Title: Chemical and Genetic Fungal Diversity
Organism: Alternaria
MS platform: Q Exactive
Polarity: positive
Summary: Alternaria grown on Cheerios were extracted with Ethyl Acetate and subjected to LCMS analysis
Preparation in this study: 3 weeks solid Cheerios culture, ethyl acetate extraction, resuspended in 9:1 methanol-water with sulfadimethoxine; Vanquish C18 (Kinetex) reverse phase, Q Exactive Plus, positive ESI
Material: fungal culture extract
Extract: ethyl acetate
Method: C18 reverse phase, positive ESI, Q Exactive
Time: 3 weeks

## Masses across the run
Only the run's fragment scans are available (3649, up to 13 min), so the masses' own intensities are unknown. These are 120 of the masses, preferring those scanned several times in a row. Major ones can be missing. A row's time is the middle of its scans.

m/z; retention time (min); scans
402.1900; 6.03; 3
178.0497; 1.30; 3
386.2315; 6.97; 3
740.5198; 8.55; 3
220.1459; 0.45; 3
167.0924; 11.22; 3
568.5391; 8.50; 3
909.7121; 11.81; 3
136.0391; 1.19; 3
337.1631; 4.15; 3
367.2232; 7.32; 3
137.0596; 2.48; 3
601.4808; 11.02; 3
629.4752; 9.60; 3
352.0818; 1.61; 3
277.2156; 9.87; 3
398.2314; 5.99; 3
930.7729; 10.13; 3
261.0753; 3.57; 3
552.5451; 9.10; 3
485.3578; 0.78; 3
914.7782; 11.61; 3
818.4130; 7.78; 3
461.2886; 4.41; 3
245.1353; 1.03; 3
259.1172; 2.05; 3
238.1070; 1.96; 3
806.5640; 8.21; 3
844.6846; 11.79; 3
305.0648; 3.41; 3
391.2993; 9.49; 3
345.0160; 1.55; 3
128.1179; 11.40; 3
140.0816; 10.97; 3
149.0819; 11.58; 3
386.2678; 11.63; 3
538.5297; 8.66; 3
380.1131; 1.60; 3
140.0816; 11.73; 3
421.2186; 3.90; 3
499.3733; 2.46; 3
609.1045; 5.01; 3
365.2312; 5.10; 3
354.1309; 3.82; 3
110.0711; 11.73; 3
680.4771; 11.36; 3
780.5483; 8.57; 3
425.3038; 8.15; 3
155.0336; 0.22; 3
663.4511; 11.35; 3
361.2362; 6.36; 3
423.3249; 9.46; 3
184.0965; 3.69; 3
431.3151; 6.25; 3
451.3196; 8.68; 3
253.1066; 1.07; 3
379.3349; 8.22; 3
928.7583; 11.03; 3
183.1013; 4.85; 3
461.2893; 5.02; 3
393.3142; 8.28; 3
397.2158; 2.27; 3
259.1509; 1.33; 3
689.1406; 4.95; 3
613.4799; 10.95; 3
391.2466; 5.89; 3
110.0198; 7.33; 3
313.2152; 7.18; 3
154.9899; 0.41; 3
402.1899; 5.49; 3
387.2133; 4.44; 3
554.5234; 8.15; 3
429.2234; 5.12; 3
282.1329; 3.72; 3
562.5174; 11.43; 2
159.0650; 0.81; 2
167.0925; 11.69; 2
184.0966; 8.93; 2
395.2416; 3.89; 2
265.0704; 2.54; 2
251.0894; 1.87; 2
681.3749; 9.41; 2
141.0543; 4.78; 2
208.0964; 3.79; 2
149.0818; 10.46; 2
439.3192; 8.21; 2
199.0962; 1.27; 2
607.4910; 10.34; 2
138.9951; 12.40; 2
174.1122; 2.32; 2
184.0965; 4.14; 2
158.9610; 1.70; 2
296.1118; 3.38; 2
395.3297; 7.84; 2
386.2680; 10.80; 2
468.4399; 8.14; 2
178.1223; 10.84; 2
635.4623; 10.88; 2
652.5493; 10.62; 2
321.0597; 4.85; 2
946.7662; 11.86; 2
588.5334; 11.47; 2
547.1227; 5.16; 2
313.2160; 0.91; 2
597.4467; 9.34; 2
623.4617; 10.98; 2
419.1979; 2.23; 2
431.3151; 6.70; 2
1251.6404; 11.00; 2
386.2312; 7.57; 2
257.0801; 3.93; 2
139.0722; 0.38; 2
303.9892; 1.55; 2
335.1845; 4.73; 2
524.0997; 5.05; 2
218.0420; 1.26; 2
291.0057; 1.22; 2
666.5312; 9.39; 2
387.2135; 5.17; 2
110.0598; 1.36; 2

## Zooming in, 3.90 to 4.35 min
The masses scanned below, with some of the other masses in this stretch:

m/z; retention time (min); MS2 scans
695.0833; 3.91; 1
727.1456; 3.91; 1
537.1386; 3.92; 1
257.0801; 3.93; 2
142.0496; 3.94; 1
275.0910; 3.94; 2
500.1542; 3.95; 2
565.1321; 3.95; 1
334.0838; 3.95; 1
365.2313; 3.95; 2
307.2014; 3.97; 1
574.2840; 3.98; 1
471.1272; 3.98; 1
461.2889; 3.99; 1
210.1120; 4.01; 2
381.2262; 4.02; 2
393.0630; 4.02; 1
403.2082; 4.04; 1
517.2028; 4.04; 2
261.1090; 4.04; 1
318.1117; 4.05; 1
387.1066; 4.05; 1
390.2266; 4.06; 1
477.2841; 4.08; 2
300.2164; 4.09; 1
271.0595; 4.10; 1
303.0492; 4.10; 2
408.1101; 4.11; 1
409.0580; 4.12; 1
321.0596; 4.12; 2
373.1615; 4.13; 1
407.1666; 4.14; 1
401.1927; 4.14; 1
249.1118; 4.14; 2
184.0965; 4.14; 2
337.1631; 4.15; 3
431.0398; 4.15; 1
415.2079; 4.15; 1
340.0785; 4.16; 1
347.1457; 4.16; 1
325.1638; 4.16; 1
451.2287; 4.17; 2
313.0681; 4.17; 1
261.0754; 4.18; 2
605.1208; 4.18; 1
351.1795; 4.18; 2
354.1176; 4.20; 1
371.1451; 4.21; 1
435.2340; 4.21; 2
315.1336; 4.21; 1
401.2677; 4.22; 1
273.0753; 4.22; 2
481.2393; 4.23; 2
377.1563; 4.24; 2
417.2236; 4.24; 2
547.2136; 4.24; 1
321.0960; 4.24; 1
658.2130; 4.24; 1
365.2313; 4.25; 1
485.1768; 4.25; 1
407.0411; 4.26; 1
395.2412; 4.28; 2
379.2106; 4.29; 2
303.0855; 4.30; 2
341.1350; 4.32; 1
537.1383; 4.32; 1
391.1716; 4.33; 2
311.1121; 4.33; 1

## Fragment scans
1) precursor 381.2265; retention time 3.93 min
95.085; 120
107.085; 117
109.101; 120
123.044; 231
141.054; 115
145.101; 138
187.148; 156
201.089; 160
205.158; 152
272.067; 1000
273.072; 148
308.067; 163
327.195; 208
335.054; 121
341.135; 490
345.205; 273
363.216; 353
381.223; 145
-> Reads as metal adduct ion. (p = 0.50)

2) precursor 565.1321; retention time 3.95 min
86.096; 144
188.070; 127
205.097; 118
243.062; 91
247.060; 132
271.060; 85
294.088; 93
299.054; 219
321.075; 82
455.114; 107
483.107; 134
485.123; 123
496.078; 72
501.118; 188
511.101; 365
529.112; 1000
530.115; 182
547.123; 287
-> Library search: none. Formula: undetermined. Neutral losses: H2O to 547.123, 2 H2O to 529.112, 3 H2O to 511.101, CH2O2 + H2O to 501.118. By mass alone: 86.096 C5H12N+.

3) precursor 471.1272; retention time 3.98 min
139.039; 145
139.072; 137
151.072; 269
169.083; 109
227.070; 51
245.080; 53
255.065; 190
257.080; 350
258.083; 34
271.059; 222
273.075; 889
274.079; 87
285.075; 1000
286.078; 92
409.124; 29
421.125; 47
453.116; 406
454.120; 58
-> Ion formula C24H23O10+; adduct and structure open. (p = 0.90).
Peak assignments:
- 453.116 C24H21O9+ (H2O lost)
- 285.075 C16H13O5+
- 273.075 C15H13O5+
- 271.059 C15H11O5+
- 257.080 C15H13O4+
- 255.065 C15H11O4+
- 245.080 C14H13O4+
- 227.070 C14H11O3+
- 139.039 C7H7O3+

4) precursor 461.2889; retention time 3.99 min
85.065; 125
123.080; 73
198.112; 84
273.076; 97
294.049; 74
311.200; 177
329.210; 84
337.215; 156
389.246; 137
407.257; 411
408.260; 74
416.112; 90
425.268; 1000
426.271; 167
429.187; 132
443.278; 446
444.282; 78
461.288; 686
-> C27H41O6+; most likely C27H40O6 as [M+H]+. No structure assigned. (p = 0.77). Likely class: Steroids and steroid derivatives.
Peak assignments:
- 461.288 precursor
- 443.278 C27H39O5+ (H2O lost)
- 425.268 C27H37O4+ (2 H2O lost)
- 407.257 C27H35O3+ (3 H2O lost)
- 389.246 C27H33O2+
- 329.210 C21H29O3+
- 311.200 C21H27O2+
- 123.080 C8H11O+
- 85.065 C5H9O+

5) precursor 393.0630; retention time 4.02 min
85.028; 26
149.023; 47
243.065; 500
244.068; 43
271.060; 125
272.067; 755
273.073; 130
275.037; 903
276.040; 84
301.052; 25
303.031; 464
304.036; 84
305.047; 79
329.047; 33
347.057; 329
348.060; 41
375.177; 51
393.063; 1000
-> C18H17O8S+; most likely C18H16O8S as [M+H]+. No structure assigned. (p = 0.96).
Peak assignments:
- 393.063 precursor
- 347.057 C17H15O6S+ (CH2O2 lost)
- 305.047 C15H13O5S+ (C3H4O3 lost)
- 303.031 C15H11O5S+ (C3H6O3 lost)
- 275.037 C14H11O4S+
- 272.067 C15H12O5+•
- 271.060 C15H11O5+
- 243.065 C14H11O4+
- 149.023 C8H5O3+

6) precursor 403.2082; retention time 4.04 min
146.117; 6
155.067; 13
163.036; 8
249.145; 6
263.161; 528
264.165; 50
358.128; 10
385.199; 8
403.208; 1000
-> C21H32NaO6+; most likely C21H32O6 as [M+Na]+. No structure assigned. (p = 0.85).
Candidates for C21H32O6 [M+Na]+, with the chance of each:
- Tricycloalterfurene C, CC(=CC1CC2(C)OC3=C(CC2O1)C(=O)CCC3O)CCC(O)C(C)(C)O (0.14)
- Tricycloalterfurene D, CC(=CC1CC2(C)OC3=C(CC2O1)C(=O)C(O)CC3)CCC(O)C(C)(C)O (0.13)
- CC1CC(=O)C2=C(O1)OC1(C)CCC3(O)C(C)(C)C(O)CC(O)C3(C)C1C2 (0.06)
- not listed (0.67)
Peak assignments:
- 403.208 precursor
- 263.161 C14H24NaO3+

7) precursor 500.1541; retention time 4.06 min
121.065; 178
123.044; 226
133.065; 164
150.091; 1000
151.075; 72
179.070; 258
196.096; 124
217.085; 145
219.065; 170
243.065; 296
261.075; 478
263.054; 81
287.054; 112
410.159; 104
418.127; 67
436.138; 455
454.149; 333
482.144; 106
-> Ion formula C25H26NO10+; adduct and structure open. (p = 1.00). Likely class: Carboxylic acids and derivatives.
Peak assignments:
- 482.144 C25H24NO9+ (H2O lost)
- 454.149 C24H24NO8+ (CH2O2 lost)
- 436.138 C24H22NO7+ (CH2O2 + H2O lost)
- 418.127 C24H20NO6+
- 410.159 C23H24NO6+ (C2H2O4 lost)
- 287.054 C15H11O6+
- 263.054 C13H11O6+
- 261.075 C14H13O5+
- 243.065 C14H11O4+
- 219.065 C12H11O4+
- 217.085 C13H13O3+
- 196.096 C10H14NO3+
- 179.070 C10H11O3+
- 151.075 C9H11O2+
- 150.091 C9H12NO+
- 133.065 C9H9O+
- 123.044 C7H7O2+
- 121.065 C8H9O+

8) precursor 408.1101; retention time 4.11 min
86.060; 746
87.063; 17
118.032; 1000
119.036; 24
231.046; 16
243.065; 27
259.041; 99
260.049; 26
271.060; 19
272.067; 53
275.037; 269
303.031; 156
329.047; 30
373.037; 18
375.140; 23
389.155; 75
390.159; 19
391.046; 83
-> Best ion formula, uncertain: C19H22NO7S+. (p = 0.83).
Peak assignments:
- 303.031 C15H11O5S+
- 275.037 C14H11O4S+
- 259.041 C14H11O3S+
- 118.032 C4H8NOS+
- 86.060 C4H8NO+

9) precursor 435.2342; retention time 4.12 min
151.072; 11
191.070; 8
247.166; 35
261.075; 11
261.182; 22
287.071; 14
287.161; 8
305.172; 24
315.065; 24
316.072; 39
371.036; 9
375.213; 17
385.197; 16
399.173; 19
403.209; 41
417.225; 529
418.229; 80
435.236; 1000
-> Best ion formula, uncertain: C22H36NaO7+.

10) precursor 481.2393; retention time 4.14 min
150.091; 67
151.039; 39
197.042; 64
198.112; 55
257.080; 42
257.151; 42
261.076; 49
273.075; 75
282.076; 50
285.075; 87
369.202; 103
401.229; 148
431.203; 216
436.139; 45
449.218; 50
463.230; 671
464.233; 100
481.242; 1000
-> C23H38NaO9+; most likely C23H38O9 as [M+Na]+. No structure assigned. (p = 0.90).
Peak assignments:
- 481.242 precursor
- 463.230 C23H36NaO8+ (H2O lost)
- 401.229 C22H34NaO5+ (CH4O4 lost)
- 261.076 C14H13O5+
- 257.151 C15H22NaO2+
- 257.080 C15H13O4+
- 197.042 C7H10NaO5+
- 151.039 C8H7O3+

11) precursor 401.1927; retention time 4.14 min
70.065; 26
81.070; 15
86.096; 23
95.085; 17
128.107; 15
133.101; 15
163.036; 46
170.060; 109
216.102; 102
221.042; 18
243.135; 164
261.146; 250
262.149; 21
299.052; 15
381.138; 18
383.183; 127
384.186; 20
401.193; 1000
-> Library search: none. Formula: undetermined. Neutral losses: H2O to 383.183. By mass alone: 133.101 C10H13+, 128.107 C7H14NO+, 95.085 C7H11+, 86.096 C5H12N+, 81.070 C6H9+, 70.065 C4H8N+.

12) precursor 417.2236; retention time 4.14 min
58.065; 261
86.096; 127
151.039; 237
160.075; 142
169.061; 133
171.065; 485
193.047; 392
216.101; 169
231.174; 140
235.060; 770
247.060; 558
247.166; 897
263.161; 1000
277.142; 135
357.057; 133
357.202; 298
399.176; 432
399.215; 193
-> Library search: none. Formula: undetermined. Neutral losses: C2H4O2 to 357.202. By mass alone: 171.065 C8H11O4+, 169.061 C7H9N2O3+, 86.096 C5H12N+, 58.065 C3H8N+.

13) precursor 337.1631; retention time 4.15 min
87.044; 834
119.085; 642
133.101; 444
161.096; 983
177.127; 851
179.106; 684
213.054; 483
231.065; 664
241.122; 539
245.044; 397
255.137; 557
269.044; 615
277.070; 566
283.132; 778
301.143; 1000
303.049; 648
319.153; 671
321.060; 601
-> C18H25O6+; most likely C18H24O6 as [M+H]+. No structure assigned. (p = 0.77).
Peak assignments:
- 319.153 C18H23O5+ (H2O lost)
- 301.143 C18H21O4+ (2 H2O lost)
- 283.132 C18H19O3+ (3 H2O lost)
- 255.137 C17H19O2+
- 241.122 C16H17O2+
- 179.106 C11H15O2+
- 177.127 C12H17O+
- 161.096 C11H13O+
- 133.101 C10H13+
- 119.085 C9H11+
- 87.044 C4H7O2+

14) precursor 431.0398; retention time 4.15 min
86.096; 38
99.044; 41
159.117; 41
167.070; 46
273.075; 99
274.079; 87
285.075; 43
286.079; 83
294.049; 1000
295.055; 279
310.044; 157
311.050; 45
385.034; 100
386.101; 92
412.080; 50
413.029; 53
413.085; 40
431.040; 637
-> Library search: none. Candidate ion formulas, none certain: C16H17ClN2O8P+ 0.09.

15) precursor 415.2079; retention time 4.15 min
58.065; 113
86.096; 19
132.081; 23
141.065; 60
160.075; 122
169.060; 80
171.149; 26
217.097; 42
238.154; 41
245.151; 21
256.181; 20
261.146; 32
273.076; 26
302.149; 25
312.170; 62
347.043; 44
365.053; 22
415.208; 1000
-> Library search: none. Candidate ion formulas, none certain: C20H27N6O4+ 0.69. If right, neutral C20H26N6O4, [M+H]+. Assuming C20H27N6O4+: assigned ions: 312.170 C18H22N3O2+, 302.149 C16H20N3O3+, 261.146 C12H17N6O+, 256.181 C16H22N3+, 245.151 C12H17N6+, 238.154 C12H20N3O2+, 217.097 C12H13N2O2+, 171.149 C9H19N2O+, 169.060 C7H9N2O3+, 160.075 C10H10NO+, 141.065 C6H9N2O2+, 132.081 C9H10N+, 86.096 C5H12N+, 58.065 C3H8N+.

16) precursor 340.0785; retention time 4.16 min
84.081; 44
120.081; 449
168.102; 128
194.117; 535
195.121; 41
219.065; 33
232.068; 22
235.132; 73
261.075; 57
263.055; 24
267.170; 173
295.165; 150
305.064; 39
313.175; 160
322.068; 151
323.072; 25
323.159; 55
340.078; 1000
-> Best ion formula, uncertain: C16H15NNaO6+.

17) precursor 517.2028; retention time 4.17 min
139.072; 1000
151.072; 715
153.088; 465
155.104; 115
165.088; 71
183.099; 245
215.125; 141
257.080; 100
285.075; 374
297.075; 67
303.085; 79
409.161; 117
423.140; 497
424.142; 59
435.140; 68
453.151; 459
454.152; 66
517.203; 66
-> Best ion formula, uncertain: C25H34NaO10+. (p = 0.55).
Peak assignments:
- 517.203 precursor
- 409.161 C22H26NaO6+
- 303.085 C16H15O6+
- 285.075 C16H13O5+
- 257.080 C15H13O4+
- 215.125 C9H20NaO4+
- 183.099 C8H16NaO3+
- 165.088 C8H14NaO2+
- 155.104 C7H16NaO2+
- 153.088 C7H14NaO2+
- 151.072 C7H12NaO2+
- 139.072 C6H12NaO2+

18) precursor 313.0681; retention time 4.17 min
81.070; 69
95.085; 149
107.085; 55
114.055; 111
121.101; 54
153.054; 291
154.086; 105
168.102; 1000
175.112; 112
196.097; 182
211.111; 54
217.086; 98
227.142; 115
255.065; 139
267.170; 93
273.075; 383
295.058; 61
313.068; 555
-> Ion formula C15H14NaO6+; adduct and structure open. This ion alone may not settle the call.

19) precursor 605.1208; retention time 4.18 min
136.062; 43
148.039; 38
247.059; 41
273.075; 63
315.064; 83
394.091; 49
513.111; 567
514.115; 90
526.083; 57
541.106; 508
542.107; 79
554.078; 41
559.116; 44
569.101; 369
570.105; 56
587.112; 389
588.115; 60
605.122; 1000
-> Best ion formula, uncertain: C38H21O8+. (p = 0.51).
Peak assignments:
- 605.122 precursor
- 559.116 C37H19O6+ (CH2O2 lost)
- 315.064 C20H11O4+

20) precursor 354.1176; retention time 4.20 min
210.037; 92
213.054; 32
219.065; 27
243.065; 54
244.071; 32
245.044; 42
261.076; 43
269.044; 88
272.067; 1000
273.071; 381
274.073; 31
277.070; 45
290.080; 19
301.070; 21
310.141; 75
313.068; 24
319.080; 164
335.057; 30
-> C16H20NO8+; most likely C16H16O8 as [M+NH4]+. No structure assigned. (p = 0.99).
Peak assignments:
- 319.080 C16H15O7+ (H2O + NH3 lost)
- 277.070 C14H13O6+ (C2H7NO2 lost)
- 272.067 C15H12O5+•
- 269.044 C15H9O5+
- 261.076 C14H13O5+ (C2H7NO3 lost)
- 245.044 C13H9O5+
- 243.065 C14H11O4+

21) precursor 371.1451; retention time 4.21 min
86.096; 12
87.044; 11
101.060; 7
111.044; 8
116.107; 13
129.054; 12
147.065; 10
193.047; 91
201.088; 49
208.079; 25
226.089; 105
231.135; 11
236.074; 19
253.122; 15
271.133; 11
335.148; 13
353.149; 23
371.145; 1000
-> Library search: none. Formula: undetermined. By mass alone: 147.065 C6H11O4+, 129.054 C6H9O3+, 116.107 C6H14NO+, 111.044 C6H7O2+, 101.060 C5H9O2+, 87.044 C4H7O2+, 86.096 C5H12N+.

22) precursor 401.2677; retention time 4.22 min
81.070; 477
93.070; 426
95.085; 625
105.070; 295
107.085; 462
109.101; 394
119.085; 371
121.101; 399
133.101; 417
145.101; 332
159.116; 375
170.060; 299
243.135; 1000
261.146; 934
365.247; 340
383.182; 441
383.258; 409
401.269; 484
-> Ion formula C25H37O4+; adduct and structure open. (p = 1.00).
Peak assignments:
- 401.269 precursor
- 383.258 C25H35O3+ (H2O lost)
- 365.247 C25H33O2+ (2 H2O lost)
- 159.116 C12H15+
- 145.101 C11H13+
- 133.101 C10H13+
- 119.085 C9H11+
- 109.101 C8H13+
- 107.085 C8H11+
- 105.070 C8H9+
- 95.085 C7H11+
- 93.070 C7H9+
- 81.070 C6H9+

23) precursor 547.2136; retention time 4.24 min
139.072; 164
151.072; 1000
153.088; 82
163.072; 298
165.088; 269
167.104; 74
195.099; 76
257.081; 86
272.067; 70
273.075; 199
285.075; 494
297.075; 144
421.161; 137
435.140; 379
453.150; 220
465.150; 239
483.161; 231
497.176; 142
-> Best ion formula, uncertain: C28H35O11+. This scan alone may not settle the call.

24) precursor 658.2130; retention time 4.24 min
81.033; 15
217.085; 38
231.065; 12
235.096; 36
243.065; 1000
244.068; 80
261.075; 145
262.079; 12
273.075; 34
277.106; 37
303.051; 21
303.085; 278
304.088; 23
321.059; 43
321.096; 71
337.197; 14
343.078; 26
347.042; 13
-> Ion formula C32H36NO14+; adduct and structure open. This ion alone may not settle the call. (p = 0.91).
Peak assignments:
- 321.096 C16H17O7+
- 321.059 C15H13O8+
- 303.085 C16H15O6+
- 261.075 C14H13O5+
- 243.065 C14H11O4+

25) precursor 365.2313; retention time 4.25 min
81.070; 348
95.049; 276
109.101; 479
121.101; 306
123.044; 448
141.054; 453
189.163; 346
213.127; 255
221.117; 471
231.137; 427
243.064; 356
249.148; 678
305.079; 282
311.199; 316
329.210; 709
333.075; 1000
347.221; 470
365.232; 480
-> C21H33O5+; most likely C21H32O5 as [M+H]+. No structure assigned. (p = 0.85).
Peak assignments:
- 365.232 precursor
- 347.221 C21H31O4+ (H2O lost)
- 329.210 C21H29O3+ (2 H2O lost)
- 311.199 C21H27O2+ (3 H2O lost)
- 249.148 C15H21O3+
- 231.137 C15H19O2+
- 221.117 C13H17O3+
- 189.163 C14H21+
- 141.054 C7H9O3+
- 123.044 C7H7O2+
- 109.101 C8H13+
- 95.049 C6H7O+
- 81.070 C6H9+

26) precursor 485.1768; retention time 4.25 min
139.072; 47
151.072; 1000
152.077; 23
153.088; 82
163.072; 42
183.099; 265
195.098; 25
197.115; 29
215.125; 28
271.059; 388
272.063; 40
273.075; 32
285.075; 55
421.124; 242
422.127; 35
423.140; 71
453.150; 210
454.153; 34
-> Best ion formula, uncertain: C24H30NaO9+. This ion alone may not settle the call. (p = 0.72).
Peak assignments:
- 453.150 C23H26NaO8+ (CH4O lost)
- 423.140 C22H24NaO7+ (C2H6O2 lost)
- 285.075 C16H13O5+
- 271.059 C15H11O5+
- 183.099 C8H16NaO3+
- 163.072 C8H12NaO2+
- 153.088 C7H14NaO2+
- 151.072 C7H12NaO2+
- 139.072 C6H12NaO2+

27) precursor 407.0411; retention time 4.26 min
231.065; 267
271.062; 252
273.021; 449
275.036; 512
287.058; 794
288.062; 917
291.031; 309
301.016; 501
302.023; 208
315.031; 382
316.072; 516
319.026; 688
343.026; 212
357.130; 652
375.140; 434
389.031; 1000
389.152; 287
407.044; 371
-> Best ion formula, uncertain: C18H15O9S+. (p = 0.77).
Peak assignments:
- 407.044 precursor
- 389.031 C18H13O8S+ (H2O lost)
- 343.026 C17H11O6S+ (CH2O2 + H2O lost)
- 319.026 C15H11O6S+ (C3H4O3 lost)
- 315.031 C16H11O5S+ (C2H4O4 lost)
- 301.016 C15H9O5S+
- 291.031 C14H11O5S+
- 288.062 C15H12O6+•
- 275.036 C14H11O4S+
- 273.021 C14H9O4S+
- 231.065 C13H11O4+

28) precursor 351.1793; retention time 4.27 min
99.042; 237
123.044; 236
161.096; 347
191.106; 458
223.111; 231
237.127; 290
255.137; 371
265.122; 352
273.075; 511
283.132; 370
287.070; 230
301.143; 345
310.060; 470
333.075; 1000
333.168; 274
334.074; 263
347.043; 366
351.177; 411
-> Best ion formula, uncertain: C19H27O6+. (p = 0.77).
Peak assignments:
- 351.177 precursor
- 333.168 C19H25O5+ (H2O lost)
- 301.143 C18H21O4+
- 283.132 C18H19O3+
- 265.122 C18H17O2+
- 255.137 C17H19O2+
- 237.127 C17H17O+
- 223.111 C16H15O+
- 191.106 C12H15O2+
- 161.096 C11H13O+
- 123.044 C7H7O2+

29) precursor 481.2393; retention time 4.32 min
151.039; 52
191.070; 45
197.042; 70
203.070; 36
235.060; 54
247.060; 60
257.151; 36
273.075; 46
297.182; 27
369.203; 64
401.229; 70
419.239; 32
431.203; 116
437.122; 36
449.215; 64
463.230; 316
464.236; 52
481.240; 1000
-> C23H38NaO9+; most likely C23H38O9 as [M+Na]+. No structure assigned. (p = 0.90).
Peak assignments:
- 481.240 precursor
- 464.236 C23H37NaO8+•
- 463.230 C23H36NaO8+ (H2O lost)
- 449.215 C22H34NaO8+ (CH4O lost)
- 419.239 C22H36NaO6+ (CH2O3 lost)
- 401.229 C22H34NaO5+ (CH4O4 lost)
- 297.182 C18H26NaO2+
- 257.151 C15H22NaO2+
- 247.060 C13H11O5+
- 235.060 C12H11O5+
- 203.070 C12H11O3+
- 197.042 C7H10NaO5+
- 191.070 C11H11O3+
- 151.039 C8H7O3+

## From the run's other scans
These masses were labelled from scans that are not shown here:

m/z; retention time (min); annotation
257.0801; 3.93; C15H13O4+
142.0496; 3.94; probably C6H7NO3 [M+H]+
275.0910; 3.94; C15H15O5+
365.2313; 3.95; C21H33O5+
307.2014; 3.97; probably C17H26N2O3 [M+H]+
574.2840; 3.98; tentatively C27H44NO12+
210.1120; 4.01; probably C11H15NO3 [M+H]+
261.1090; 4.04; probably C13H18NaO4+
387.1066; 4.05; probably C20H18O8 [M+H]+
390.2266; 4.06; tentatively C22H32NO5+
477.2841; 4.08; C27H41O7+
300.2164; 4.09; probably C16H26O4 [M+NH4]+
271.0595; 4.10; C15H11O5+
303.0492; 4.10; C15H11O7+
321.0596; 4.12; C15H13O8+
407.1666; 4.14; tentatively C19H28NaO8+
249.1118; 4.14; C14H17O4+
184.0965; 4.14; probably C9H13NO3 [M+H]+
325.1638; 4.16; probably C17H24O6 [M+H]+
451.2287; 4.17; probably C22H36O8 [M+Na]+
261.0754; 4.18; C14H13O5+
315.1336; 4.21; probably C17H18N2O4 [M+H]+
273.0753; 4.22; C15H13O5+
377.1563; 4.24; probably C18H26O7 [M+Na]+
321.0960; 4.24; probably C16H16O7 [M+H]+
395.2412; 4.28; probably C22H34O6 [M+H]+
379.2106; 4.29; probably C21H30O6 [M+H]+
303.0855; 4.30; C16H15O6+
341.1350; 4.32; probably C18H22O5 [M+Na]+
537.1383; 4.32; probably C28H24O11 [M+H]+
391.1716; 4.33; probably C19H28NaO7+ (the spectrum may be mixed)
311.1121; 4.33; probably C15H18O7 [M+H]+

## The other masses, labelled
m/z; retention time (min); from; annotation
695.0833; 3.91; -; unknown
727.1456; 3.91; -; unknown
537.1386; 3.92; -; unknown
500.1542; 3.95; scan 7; C25H26NO10+
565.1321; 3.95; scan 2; unknown
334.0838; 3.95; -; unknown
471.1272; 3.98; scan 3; C24H23O10+
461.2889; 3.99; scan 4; probably C27H40O6 [M+H]+
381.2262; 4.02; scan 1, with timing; probably [M+H]+ of the molecule that gives 403.2082 (C21H32O6)
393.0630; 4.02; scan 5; probably C18H16O8S [M+H]+
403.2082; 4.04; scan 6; probably C21H32O6 [M+Na]+
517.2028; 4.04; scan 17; tentatively C25H34NaO10+
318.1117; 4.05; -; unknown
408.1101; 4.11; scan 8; tentatively C19H22NO7S+
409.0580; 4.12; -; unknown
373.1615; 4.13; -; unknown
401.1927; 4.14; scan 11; unknown
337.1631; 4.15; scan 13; probably C18H24O6 [M+H]+
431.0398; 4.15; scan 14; unknown
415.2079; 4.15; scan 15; unknown
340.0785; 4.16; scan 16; tentatively C16H15NNaO6+
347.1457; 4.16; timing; probably [M+Na]+ of the molecule that gives 325.1638 (C17H24O6)
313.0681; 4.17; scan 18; probably C15H14NaO6+
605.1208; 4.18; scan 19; tentatively C38H21O8+
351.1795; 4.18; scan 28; tentatively C19H27O6+
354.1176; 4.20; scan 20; probably C16H16O8 [M+NH4]+
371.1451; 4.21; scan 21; unknown
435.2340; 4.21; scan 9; tentatively C22H36NaO7+
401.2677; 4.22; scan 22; C25H37O4+
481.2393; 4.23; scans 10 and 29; probably C23H38O9 [M+Na]+
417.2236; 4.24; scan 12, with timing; probably [M+Na]+ of the molecule that gives 395.2412 (C22H34O6)
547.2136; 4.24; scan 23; tentatively C28H35O11+
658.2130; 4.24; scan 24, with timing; probably [2M+NH4]+ of the molecule that gives 321.0960 (C16H16O7)
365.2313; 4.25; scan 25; probably C21H32O5 [M+H]+
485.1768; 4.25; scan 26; tentatively C24H30NaO9+
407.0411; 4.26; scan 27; tentatively C18H15O9S+

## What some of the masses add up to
- At 4.04 min, 2 masses probably come from one molecule, C21H32O6: 403.2082 [M+Na]+ and 381.2262 [M+H]+.
- At 4.16 min, 2 masses probably come from one molecule, C17H24O6: 325.1638 [M+H]+ and 347.1457 [M+Na]+.
- At 4.24 min, 2 masses probably come from one molecule, C16H16O7: 321.0960 [M+H]+ and 658.2130 [2M+NH4]+.
- At 4.28 min, 2 masses probably come from one molecule, C22H34O6: 395.2412 [M+H]+ and 417.2236 [M+Na]+.